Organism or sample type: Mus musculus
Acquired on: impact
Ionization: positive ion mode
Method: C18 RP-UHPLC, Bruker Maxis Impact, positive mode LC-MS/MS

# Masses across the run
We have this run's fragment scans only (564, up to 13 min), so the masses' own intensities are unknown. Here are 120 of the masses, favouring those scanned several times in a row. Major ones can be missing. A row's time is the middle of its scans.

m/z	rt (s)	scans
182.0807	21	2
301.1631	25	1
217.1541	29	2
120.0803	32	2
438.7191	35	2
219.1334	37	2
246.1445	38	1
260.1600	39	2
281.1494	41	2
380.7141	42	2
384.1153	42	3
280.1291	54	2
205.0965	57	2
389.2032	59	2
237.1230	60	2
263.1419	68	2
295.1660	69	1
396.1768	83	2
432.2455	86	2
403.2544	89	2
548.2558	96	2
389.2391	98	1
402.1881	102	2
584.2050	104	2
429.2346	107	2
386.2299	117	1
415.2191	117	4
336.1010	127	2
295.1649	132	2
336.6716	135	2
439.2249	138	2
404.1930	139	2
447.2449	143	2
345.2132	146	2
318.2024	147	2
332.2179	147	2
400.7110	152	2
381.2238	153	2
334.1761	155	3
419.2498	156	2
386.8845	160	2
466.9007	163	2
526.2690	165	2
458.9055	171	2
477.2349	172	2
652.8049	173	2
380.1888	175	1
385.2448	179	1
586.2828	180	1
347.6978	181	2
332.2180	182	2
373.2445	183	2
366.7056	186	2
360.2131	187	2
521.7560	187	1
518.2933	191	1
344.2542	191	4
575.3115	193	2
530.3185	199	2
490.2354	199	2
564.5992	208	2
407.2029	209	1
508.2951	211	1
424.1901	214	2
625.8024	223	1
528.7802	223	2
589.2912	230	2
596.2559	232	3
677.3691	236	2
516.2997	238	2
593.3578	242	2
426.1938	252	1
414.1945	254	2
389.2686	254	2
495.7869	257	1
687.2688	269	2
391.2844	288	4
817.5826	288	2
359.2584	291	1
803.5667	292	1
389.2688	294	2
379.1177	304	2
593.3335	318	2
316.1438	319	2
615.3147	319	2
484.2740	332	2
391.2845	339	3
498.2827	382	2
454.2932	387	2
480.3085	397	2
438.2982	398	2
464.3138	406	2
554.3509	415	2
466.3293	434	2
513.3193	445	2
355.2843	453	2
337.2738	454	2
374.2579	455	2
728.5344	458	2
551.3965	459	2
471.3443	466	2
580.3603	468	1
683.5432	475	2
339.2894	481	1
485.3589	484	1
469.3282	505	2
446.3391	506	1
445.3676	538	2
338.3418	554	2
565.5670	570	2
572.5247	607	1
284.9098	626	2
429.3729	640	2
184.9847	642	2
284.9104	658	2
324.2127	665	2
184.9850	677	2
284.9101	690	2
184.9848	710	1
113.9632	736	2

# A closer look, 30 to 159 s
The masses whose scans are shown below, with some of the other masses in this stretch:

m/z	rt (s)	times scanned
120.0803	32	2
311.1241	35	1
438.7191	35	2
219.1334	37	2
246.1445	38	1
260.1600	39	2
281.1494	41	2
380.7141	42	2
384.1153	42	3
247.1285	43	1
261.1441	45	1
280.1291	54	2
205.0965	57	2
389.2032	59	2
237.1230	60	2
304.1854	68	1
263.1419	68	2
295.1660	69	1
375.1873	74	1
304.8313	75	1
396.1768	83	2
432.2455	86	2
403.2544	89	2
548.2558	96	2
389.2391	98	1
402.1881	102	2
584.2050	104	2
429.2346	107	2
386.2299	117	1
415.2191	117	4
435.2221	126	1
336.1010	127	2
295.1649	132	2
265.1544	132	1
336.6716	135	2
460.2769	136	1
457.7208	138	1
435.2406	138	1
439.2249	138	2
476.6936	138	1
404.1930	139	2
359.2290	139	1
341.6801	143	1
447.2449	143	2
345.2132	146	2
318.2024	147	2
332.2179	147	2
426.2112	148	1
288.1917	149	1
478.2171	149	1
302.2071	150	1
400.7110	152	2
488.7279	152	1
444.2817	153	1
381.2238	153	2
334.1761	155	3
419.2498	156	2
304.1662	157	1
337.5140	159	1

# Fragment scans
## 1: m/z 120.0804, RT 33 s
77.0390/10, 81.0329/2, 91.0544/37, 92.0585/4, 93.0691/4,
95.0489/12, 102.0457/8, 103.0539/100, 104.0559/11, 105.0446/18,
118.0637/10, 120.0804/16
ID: The ion is C8H10N+. May be an in-source fragment.
Assigned peaks:
- 77.0390 = C6H5+ loss of C2H5N
- 91.0544 = C7H7+ loss of CH3N
- 103.0539 = C8H7+ loss of NH3
- 120.0804 = C8H10N+ precursor

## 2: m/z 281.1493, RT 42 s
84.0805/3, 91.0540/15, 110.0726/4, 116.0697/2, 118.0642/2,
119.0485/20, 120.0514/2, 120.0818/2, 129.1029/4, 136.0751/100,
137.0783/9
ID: Level 3: C14H20N2O4 | [M+H]+ | Tyrosyl-Valine or isomer | CC(C)C(NC(=O)C(N)Cc1ccc(O)cc1)C(=O)O. Belongs to Organic acids and derivatives > Carboxylic acids and derivatives.
Assigned peaks:
- 91.0540 = C7H7+ loss of C7H14N2O4
- 116.0697 = C5H10NO2+ loss of C9H11NO2
- 119.0485 = C8H7O+ loss of C6H14N2O3
- 136.0751 = C8H10NO+ loss of C6H11NO3

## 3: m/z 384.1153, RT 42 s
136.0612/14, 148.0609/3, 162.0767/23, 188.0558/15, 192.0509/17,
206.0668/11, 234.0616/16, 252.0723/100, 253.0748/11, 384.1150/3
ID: [M+H]+ of S-N6-succinyladenosine (C14H17N5O8); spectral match. O=C(O)CC(Nc1ncnc2c1ncn2C1OC(CO)C(O)C1O)C(=O)O.
Assigned peaks:
- 136.0612 = C5H6N5+ protonated adenine
- 148.0609 = C6H6N5+
- 162.0767 = C7H8N5+
- 188.0558 = C8H6N5O+ loss of C6H12O7
- 192.0509 = C7H6N5O2+ loss of C7H12O6
- 206.0668 = C8H8N5O2+ loss of C6H10O6
- 234.0616 = C9H8N5O3+ loss of C5H10O5
- 252.0723 = C9H10N5O4+ loss of C5H8O4
- 384.1150 = C14H18N5O8+ precursor

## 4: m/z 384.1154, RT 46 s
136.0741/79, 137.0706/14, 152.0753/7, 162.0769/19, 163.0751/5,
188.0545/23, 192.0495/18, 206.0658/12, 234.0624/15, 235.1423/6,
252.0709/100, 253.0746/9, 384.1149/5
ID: [M+H]+ of C14H17N5O8. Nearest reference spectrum S-N6-succinyladenosine, O=C(O)CC(Nc1ncnc2c1ncn2C1OC(CO)C(O)C1O)C(=O)O; the fit is partial, so an isomer is as likely. Compound class: Purine nucleosides.
Assigned peaks:
- 162.0769 = C7H8N5+
- 188.0545 = C7H10NO5+ loss of C7H8N4O3
- 192.0495 = C6H10NO6+ loss of C8H8N4O2
- 234.0624 = C11H10N2O4+•
- 384.1149 = C14H18N5O8+ precursor

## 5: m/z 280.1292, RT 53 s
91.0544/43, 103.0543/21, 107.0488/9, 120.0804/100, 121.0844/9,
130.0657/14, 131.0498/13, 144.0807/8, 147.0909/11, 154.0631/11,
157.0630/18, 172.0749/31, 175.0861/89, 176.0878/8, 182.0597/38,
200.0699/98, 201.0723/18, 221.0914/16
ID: Formula C13H17N3O4, ion [M+H]+. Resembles asparaginyl-phenylalanine (C(N)(=O)CC(N)C(=O)NC(Cc1ccccc1)C(=O)O) but not peak for peak; possibly an isomer.
Assigned peaks:
- 91.0544 = C7H7+ loss of C6H11N3O4
- 103.0543 = C8H7+ loss of C5H11N3O4
- 107.0488 = C7H7O+ loss of C6H11N3O3
- 120.0804 = C8H10N+ loss of C5H8N2O4
- 147.0909 = C9H11N2+ loss of C4H7NO4
- 157.0630 = C9H7N3+•
- 172.0749 = C11H10NO+ loss of C2H8N2O3
- 175.0861 = C10H11N2O+ loss of C3H7NO3
- 182.0597 = C12H8NO+
- 200.0699 = C12H10NO2+
- 221.0914 = C11H13N2O3+ loss of C2H5NO

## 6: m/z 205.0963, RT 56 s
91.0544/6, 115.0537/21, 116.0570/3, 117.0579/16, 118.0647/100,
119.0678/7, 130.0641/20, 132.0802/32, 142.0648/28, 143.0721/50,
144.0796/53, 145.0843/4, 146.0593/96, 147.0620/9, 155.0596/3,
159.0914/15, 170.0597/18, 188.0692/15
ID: C11H12N2O2, seen as [M+H]+. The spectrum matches Tryptophan, NC(Cc1c[nH]c2ccccc12)C(=O)O (MSI level 2). Class: Indoles and derivatives.
Assigned peaks:
- 91.0544 = C7H7+ loss of C4H6N2O2
- 115.0537 = C9H7+ loss of C2H6N2O2
- 118.0647 = C8H8N+ loss of C3H5NO2
- 130.0641 = C9H8N+ indolylmethyl (quinolinium)
- 132.0802 = C9H10N+ loss of C2H3NO2
- 142.0648 = C10H8N+ loss of CH5NO2
- 143.0721 = C10H9N+•
- 144.0796 = C10H10N+ loss of CH3NO2
- 146.0593 = C9H8NO+ loss of C2H5NO
- 159.0914 = C10H11N2+ tryptophan immonium
- 170.0597 = C11H8NO+ loss of H2O + NH3
- 188.0692 = C11H10NO2+ loss of NH3

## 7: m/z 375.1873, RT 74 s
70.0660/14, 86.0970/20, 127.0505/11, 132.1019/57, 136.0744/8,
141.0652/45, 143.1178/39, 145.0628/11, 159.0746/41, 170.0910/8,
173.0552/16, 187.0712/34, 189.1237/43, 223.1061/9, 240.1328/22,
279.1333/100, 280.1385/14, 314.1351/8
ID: Ion C15H27N4O7+, likely [M+H]+ of C15H26N4O7; structure open. Likely class: Polypeptides.
Structure candidates for C15H26N4O7 [M+H]+, most likely first:
- CC(C)CC(NC(=O)CNC(=O)C(CC(=O)O)NC(=O)C(C)N)C(=O)O (in silico) 7%
- CCC(C)C(NC(=O)CNC(=O)C(CC(=O)O)NC(=O)C(C)N)C(=O)O (in silico) 3%
- not listed 90%
Assigned peaks:
- 86.0970 = C5H12N+
- 127.0505 = C5H7N2O2+
- 132.1019 = C6H14NO2+
- 136.0744 = C8H10NO+
- 141.0652 = C6H9N2O2+
- 143.1178 = C7H15N2O+
- 145.0628 = C8H7N3+•
- 170.0910 = C7H12N3O2+
- 173.0552 = C6H9N2O4+
- 187.0712 = C7H11N2O4+ loss of C8H16N2O3
- 223.1061 = C11H15N2O3+ loss of C4H12N2O4
- 240.1328 = C11H18N3O3+ loss of C4H9NO4
- 279.1333 = C14H19N2O4+

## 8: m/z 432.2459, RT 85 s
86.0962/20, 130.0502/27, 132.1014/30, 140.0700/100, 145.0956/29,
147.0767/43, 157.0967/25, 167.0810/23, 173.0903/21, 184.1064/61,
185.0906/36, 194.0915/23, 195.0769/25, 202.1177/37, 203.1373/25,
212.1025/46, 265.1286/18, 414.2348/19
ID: Ion C18H34N5O7+, likely [M+H]+ of C18H33N5O7; structure open.
Structure candidates for C18H33N5O7 [M+H]+, most likely first:
- CC(C)CC(NC(=O)C(C)NC(=O)C(NC(=O)C(N)CCC(N)=O)C(C)O)C(=O)O (in silico) 9%
- CCC(C)C(NC(=O)C(C)NC(=O)C(NC(=O)C(N)CCC(N)=O)C(C)O)C(=O)O (in silico) 5%
- not listed 86%
Assigned peaks:
- 86.0962 = C5H12N+
- 130.0502 = C5H8NO3+
- 132.1014 = C6H14NO2+
- 140.0700 = C7H10NO2+
- 147.0767 = C5H11N2O3+
- 157.0967 = C7H13N2O2+
- 167.0810 = C8H11N2O2+
- 184.1064 = C8H14N3O2+
- 185.0906 = C8H13N2O3+
- 194.0915 = C9H12N3O2+
- 202.1177 = C8H16N3O3+
- 212.1025 = C9H14N3O3+
- 414.2348 = C18H32N5O6+ loss of H2O

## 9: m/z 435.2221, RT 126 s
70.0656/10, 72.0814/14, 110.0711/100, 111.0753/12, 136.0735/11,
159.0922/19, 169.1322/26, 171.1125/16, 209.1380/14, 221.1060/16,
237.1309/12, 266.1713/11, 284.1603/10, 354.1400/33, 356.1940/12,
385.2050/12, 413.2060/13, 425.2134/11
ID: Low-mass fragments fit 171.1125 C8H15N2O2+, 110.0711 C5H8N3+. Often a marker: 110.0711 (histidine immonium); isomers are possible.

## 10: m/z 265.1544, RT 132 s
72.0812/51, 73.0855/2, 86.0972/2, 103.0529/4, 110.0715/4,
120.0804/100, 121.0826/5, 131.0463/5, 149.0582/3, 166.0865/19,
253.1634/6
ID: Ion C14H21N2O3+, likely [M+H]+ of C14H20N2O3; structure open. Likely class: Carboxylic acids and derivatives. This scan alone may not settle the call.
Assigned peaks:
- 72.0812 = C4H10N+ loss of C10H11NO3
- 120.0804 = C8H10N+ loss of C6H11NO3
- 166.0865 = C9H12NO2+ loss of C5H9NO

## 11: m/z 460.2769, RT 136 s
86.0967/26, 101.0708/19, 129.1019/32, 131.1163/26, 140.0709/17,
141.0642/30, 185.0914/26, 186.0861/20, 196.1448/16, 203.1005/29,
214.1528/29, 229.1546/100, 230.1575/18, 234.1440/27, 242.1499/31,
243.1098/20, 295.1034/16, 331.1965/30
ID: Ion C20H38N5O7+, likely [M+H]+ of C20H37N5O7; structure open. This scan alone may not settle the call.
Assigned peaks:
- 86.0967 = C5H12N+
- 101.0708 = C4H9N2O+
- 129.1019 = C6H13N2O+
- 140.0709 = C7H10NO2+
- 185.0914 = C8H13N2O3+
- 186.0861 = C7H12N3O3+
- 229.1546 = C11H21N2O3+
- 234.1440 = C9H20N3O4+
- 331.1965 = C14H27N4O5+ loss of C6H11NO2

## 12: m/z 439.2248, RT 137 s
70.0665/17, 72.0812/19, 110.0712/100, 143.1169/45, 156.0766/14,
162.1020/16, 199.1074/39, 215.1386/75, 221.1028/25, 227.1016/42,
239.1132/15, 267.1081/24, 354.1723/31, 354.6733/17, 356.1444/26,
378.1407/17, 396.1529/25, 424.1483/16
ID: Low-mass fragments fit 162.1020 C9H12N3+.

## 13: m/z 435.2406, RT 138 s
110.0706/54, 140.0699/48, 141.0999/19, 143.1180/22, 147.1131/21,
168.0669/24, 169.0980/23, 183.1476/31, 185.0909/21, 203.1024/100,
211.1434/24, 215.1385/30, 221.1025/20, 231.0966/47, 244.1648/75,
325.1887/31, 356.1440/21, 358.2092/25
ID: Low-mass fragments fit 140.0699 C7H10NO2+, 110.0706 C5H8N3+. Often a marker: 110.0706 (histidine immonium); isomers are possible.

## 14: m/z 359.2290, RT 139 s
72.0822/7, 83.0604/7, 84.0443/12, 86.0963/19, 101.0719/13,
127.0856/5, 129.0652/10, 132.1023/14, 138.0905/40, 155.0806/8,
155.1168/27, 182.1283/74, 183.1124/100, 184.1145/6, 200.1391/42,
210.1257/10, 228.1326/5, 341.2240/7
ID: [M+H]+ of C16H30N4O5; a weak lead is Gln-Val-Leu, CC(C)CC(NC(=O)C(NC(=O)C(N)CCC(N)=O)C(C)C)C(=O)O or something close to it. Likely class: Carboxylic acids and derivatives.
Structure candidates for C16H30N4O5 [M+H]+, most likely first:
- Gln-Val-Leu, CC(C)CC(NC(=O)C(NC(=O)C(N)CCC(N)=O)C(C)C)C(=O)O 37%
- Gln-Val-Ile, CCC(C)C(NC(=O)C(NC(=O)C(N)CCC(N)=O)C(C)C)C(=O)O 11%
- not listed 52%
Assigned peaks:
- 83.0604 = C4H7N2+
- 84.0443 = C4H6NO+
- 86.0963 = C5H12N+
- 127.0856 = C6H11N2O+
- 129.0652 = C5H9N2O2+
- 132.1023 = C6H14NO2+
- 138.0905 = C8H12NO+
- 155.0806 = C7H11N2O2+
- 155.1168 = C8H15N2O+
- 182.1283 = C9H16N3O+ loss of C7H15NO4
- 183.1124 = C9H15N2O2+ loss of C7H16N2O3
- 200.1391 = C9H18N3O2+ loss of C7H13NO3
- 228.1326 = C10H18N3O3+ loss of C6H13NO2

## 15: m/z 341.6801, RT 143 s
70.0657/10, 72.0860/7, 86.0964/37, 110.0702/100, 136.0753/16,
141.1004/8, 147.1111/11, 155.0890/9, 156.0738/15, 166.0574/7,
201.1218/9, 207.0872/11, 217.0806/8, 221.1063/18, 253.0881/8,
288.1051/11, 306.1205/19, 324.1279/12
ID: Low-mass fragments fit 136.0753 C8H10NO+, 110.0702 C5H8N3+, 86.0964 C5H12N+. Often a marker: 136.0753 (tyrosine immonium), 110.0702 (histidine immonium), 86.0964 (leucine or isoleucine immonium); isomers are possible.

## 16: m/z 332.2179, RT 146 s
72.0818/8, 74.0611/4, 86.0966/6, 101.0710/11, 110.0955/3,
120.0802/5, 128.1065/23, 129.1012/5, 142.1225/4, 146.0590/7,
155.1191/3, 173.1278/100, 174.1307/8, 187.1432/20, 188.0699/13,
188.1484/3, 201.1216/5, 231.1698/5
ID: Ion C15H30N3O5+, likely [M+H]+ of C15H29N3O5; structure open. Likely class: Carboxylic acids and derivatives.
Structure candidates for C15H29N3O5 [M+H]+, most likely first:
- Thr-Val-Ile, CCC(C)C(NC(=O)C(NC(=O)C(N)C(C)O)C(C)C)C(=O)O 19%
- Thr-Val-Leu, CC(C)CC(NC(=O)C(NC(=O)C(N)C(C)O)C(C)C)C(=O)O 17%
- not listed 64%
Assigned peaks:
- 86.0966 = C5H12N+
- 101.0710 = C4H9N2O+
- 120.0802 = C8H10N+
- 128.1065 = C7H14NO+
- 129.1012 = C6H13N2O+
- 146.0590 = C9H8NO+
- 173.1278 = C8H17N2O2+ loss of C7H13NO3
- 187.1432 = C9H19N2O2+ loss of C6H11NO3
- 231.1698 = C11H23N2O3+ loss of C4H7NO2

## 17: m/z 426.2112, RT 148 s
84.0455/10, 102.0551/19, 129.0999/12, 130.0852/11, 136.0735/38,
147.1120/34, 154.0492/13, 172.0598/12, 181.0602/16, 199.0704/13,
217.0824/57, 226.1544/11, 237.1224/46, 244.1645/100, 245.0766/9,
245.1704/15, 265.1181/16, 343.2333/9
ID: Low-mass fragments fit 172.0598 C7H10NO4+, 154.0492 C7H8NO3+, 147.1120 C6H15N2O2+, 102.0551 C4H8NO2+.

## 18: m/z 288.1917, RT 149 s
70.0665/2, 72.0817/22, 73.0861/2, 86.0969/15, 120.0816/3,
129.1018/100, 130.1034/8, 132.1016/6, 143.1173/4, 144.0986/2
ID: Ion C13H26N3O4+, likely [M+H]+ of C13H25N3O4; structure open. This scan alone may not settle the call.
Structure candidates for C13H25N3O4 [M+H]+, most likely first:
- Gly-Val-Leu, CC(C)CC(NC(=O)C(NC(=O)CN)C(C)C)C(=O)O 8%
- Gly-Val-Ile, CCC(C)C(NC(=O)C(NC(=O)CN)C(C)C)C(=O)O 5%
- Gly-Ile-Val, CCC(C)C(NC(=O)CN)C(=O)NC(C(=O)O)C(C)C 4%
- not listed 83%
Assigned peaks:
- 86.0969 = C5H12N+
- 129.1018 = C6H13N2O+ loss of C7H13NO3
- 132.1016 = C6H14NO2+ loss of C7H12N2O2
- 143.1173 = C7H15N2O+ loss of C6H11NO3

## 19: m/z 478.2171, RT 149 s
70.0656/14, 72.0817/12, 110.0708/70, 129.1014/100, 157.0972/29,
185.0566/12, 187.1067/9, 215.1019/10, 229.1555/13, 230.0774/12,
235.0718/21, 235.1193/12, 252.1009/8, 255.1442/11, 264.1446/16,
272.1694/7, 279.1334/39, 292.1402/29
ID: Low-mass fragments fit 110.0708 C5H8N3+. Often a marker: 110.0708 (histidine immonium); isomers are possible.

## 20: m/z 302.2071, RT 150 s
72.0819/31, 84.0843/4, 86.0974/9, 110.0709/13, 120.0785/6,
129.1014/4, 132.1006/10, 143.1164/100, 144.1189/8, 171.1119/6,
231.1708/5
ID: Ion C14H28N3O4+, likely [M+H]+ of C14H27N3O4; structure open. This scan alone may not settle the call.
Structure candidates for C14H27N3O4 [M+H]+, most likely first:
- Ala-Leu-Val, CC(C)CC(NC(=O)C(C)N)C(=O)NC(C(=O)O)C(C)C 11%
- Ala-Ile-Val, CCC(C)C(NC(=O)C(C)N)C(=O)NC(C(=O)O)C(C)C 10%
- Leu-Ala-Val, CC(C)CC(N)C(=O)NC(C)C(=O)NC(C(=O)O)C(C)C 3%
- not listed 76%
Assigned peaks:
- 110.0709 = C5H8N3+ loss of C9H20O4
- 129.1014 = C6H13N2O+ loss of C8H15NO3
- 132.1006 = C6H14NO2+ loss of C8H14N2O2
- 143.1164 = C7H15N2O+ loss of C7H13NO3
- 171.1119 = C8H15N2O2+ loss of C6H13NO2

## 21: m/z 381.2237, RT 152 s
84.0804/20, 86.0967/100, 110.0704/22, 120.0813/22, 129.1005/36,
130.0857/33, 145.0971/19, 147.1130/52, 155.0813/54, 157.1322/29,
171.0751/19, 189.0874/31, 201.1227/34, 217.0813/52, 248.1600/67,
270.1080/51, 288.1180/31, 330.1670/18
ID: Low-mass fragments fit 171.0751 C7H11N2O3+, 155.0813 C7H11N2O2+, 145.0971 C6H13N2O2+, 130.0857 C6H12NO2+, 110.0704 C5H8N3+, 86.0967 C5H12N+, 84.0804 C5H10N+. Often a marker: 110.0704 (histidine immonium), 86.0967 (leucine or isoleucine immonium), 84.0804 (lysine or pipecolate immonium); isomers are possible.

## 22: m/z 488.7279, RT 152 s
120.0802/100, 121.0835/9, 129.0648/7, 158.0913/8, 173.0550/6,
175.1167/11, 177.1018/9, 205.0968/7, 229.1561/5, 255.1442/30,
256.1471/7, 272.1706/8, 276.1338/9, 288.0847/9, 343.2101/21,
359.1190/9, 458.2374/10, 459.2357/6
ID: Low-mass fragments fit 173.0550 C6H9N2O4+, 158.0913 C6H12N3O2+, 129.0648 C5H9N2O2+, 120.0802 C8H10N+. Often a marker: 120.0802 (phenylalanine immonium); isomers are possible.

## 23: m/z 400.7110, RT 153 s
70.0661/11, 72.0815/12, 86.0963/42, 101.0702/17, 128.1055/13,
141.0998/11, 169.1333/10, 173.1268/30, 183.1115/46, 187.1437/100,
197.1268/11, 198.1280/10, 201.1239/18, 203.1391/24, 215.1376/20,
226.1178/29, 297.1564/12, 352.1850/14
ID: Low-mass fragments fit 169.1333 C9H17N2O+, 101.0702 C4H9N2O+, 86.0963 C5H12N+. Often a marker: 86.0963 (leucine or isoleucine immonium); isomers are possible.

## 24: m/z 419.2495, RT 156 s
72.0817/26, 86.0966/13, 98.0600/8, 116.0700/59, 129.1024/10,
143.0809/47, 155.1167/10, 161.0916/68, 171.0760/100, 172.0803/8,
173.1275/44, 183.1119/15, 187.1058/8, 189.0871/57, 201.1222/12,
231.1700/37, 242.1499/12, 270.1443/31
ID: [M+H]+ of C18H34N4O7; a weak lead is CC(C)CC(NC(=O)C(NC(=O)C(NC(=O)C(N)CO)C(C)O)C(C)C)C(=O)O or something close to it. Likely class: Carboxylic acids and derivatives.
Structure candidates for C18H34N4O7 [M+H]+, most likely first:
- CC(C)CC(NC(=O)C(NC(=O)C(NC(=O)C(N)CO)C(C)O)C(C)C)C(=O)O 22%
- CCC(C)C(NC(=O)C(NC(=O)C(NC(=O)C(N)CO)C(C)O)C(C)C)C(=O)O (in silico) 4%
- not listed 74%
Assigned peaks:
- 86.0966 = C5H12N+
- 98.0600 = C5H8NO+
- 116.0700 = C5H10NO2+
- 129.1024 = C6H13N2O+
- 143.0809 = C6H11N2O2+
- 155.1167 = C8H15N2O+
- 161.0916 = C6H13N2O3+
- 171.0760 = C7H11N2O3+
- 173.1275 = C8H17N2O2+
- 183.1119 = C9H15N2O2+
- 189.0871 = C7H13N2O4+
- 201.1222 = C9H17N2O3+
- 231.1700 = C11H23N2O3+ loss of C7H12N2O4
- 270.1443 = C12H20N3O4+ loss of C6H15NO3

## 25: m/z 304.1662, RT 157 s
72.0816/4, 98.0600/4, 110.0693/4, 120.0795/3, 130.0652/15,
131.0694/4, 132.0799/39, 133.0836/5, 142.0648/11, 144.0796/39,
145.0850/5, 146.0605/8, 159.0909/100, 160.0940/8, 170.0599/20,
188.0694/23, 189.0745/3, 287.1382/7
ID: Likely tryptophylvaline, CC(C)C(NC(=O)C(N)Cc1c[nH]c2ccccc12)C(=O)O or a close isomer (C16H21N3O3, [M+H]+). Likely class: Carboxylic acids and derivatives.
Assigned peaks:
- 130.0652 = C9H8N+ loss of C7H14N2O3
- 132.0799 = C9H10N+ loss of C7H12N2O3
- 142.0648 = C10H8N+ loss of C6H14N2O3
- 144.0796 = C10H10N+ loss of C6H12N2O3
- 159.0909 = C10H11N2+ loss of C6H11NO3
- 170.0599 = C11H8NO+ loss of C5H14N2O2
- 188.0694 = C11H10NO2+ loss of C5H12N2O
- 287.1382 = C16H19N2O3+ loss of NH3

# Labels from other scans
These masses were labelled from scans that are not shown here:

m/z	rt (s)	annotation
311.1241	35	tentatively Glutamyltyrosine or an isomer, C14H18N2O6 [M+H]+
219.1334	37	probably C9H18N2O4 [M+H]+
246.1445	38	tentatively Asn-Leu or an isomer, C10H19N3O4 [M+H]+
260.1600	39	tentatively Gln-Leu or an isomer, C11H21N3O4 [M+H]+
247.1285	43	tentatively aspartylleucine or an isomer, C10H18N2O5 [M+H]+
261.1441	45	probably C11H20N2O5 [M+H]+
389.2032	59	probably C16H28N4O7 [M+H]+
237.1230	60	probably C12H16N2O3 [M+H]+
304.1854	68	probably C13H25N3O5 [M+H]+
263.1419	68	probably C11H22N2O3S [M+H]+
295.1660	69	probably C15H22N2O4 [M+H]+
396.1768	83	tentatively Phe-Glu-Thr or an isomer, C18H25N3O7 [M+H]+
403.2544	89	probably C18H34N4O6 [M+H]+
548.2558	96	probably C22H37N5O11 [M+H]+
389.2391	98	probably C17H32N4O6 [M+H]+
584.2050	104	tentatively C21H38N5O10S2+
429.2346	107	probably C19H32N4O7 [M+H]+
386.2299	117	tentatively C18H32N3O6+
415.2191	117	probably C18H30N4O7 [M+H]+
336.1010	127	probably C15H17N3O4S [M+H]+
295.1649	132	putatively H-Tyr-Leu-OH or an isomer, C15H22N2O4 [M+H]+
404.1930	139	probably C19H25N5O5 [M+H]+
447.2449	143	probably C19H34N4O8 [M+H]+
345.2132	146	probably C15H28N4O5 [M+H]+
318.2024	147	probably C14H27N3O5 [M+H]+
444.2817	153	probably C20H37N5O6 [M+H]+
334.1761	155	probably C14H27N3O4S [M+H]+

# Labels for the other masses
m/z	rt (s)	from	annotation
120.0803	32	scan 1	C8H10N+
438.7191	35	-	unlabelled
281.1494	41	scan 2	tentatively Tyrosyl-Valine or an isomer, C14H20N2O4 [M+H]+
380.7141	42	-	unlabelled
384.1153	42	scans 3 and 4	putatively S-N6-succinyladenosine, C14H17N5O8 [M+H]+
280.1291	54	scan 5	tentatively asparaginyl-phenylalanine or an isomer, C13H17N3O4 [M+H]+
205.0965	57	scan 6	putatively Tryptophan, C11H12N2O2 [M+H]+
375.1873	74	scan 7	probably C15H26N4O7 [M+H]+
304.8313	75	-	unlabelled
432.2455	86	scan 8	probably C18H33N5O7 [M+H]+
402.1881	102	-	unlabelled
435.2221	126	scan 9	unlabelled
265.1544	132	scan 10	probably C14H20N2O3 [M+H]+
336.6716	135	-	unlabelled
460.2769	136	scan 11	probably C20H37N5O7 [M+H]+
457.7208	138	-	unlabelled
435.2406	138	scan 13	unlabelled
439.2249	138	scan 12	unlabelled
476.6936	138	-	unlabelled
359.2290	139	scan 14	tentatively Gln-Val-Leu or an isomer, C16H30N4O5 [M+H]+
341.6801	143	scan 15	unlabelled
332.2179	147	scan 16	probably C15H29N3O5 [M+H]+
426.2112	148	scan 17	unlabelled
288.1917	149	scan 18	probably C13H25N3O4 [M+H]+
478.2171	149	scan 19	unlabelled
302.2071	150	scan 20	probably C14H27N3O4 [M+H]+
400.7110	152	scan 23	unlabelled
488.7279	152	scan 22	unlabelled
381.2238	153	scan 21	unlabelled
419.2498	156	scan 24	tentatively CC(C)CC(NC(=O)C(NC(=O)C(NC(=O)C(N)CO)C(C)O)C(C)C)C(=O)O or an isomer, C18H34N4O7 [M+H]+
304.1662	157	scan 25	likely tryptophylvaline or an isomer, C16H21N3O3 [M+H]+
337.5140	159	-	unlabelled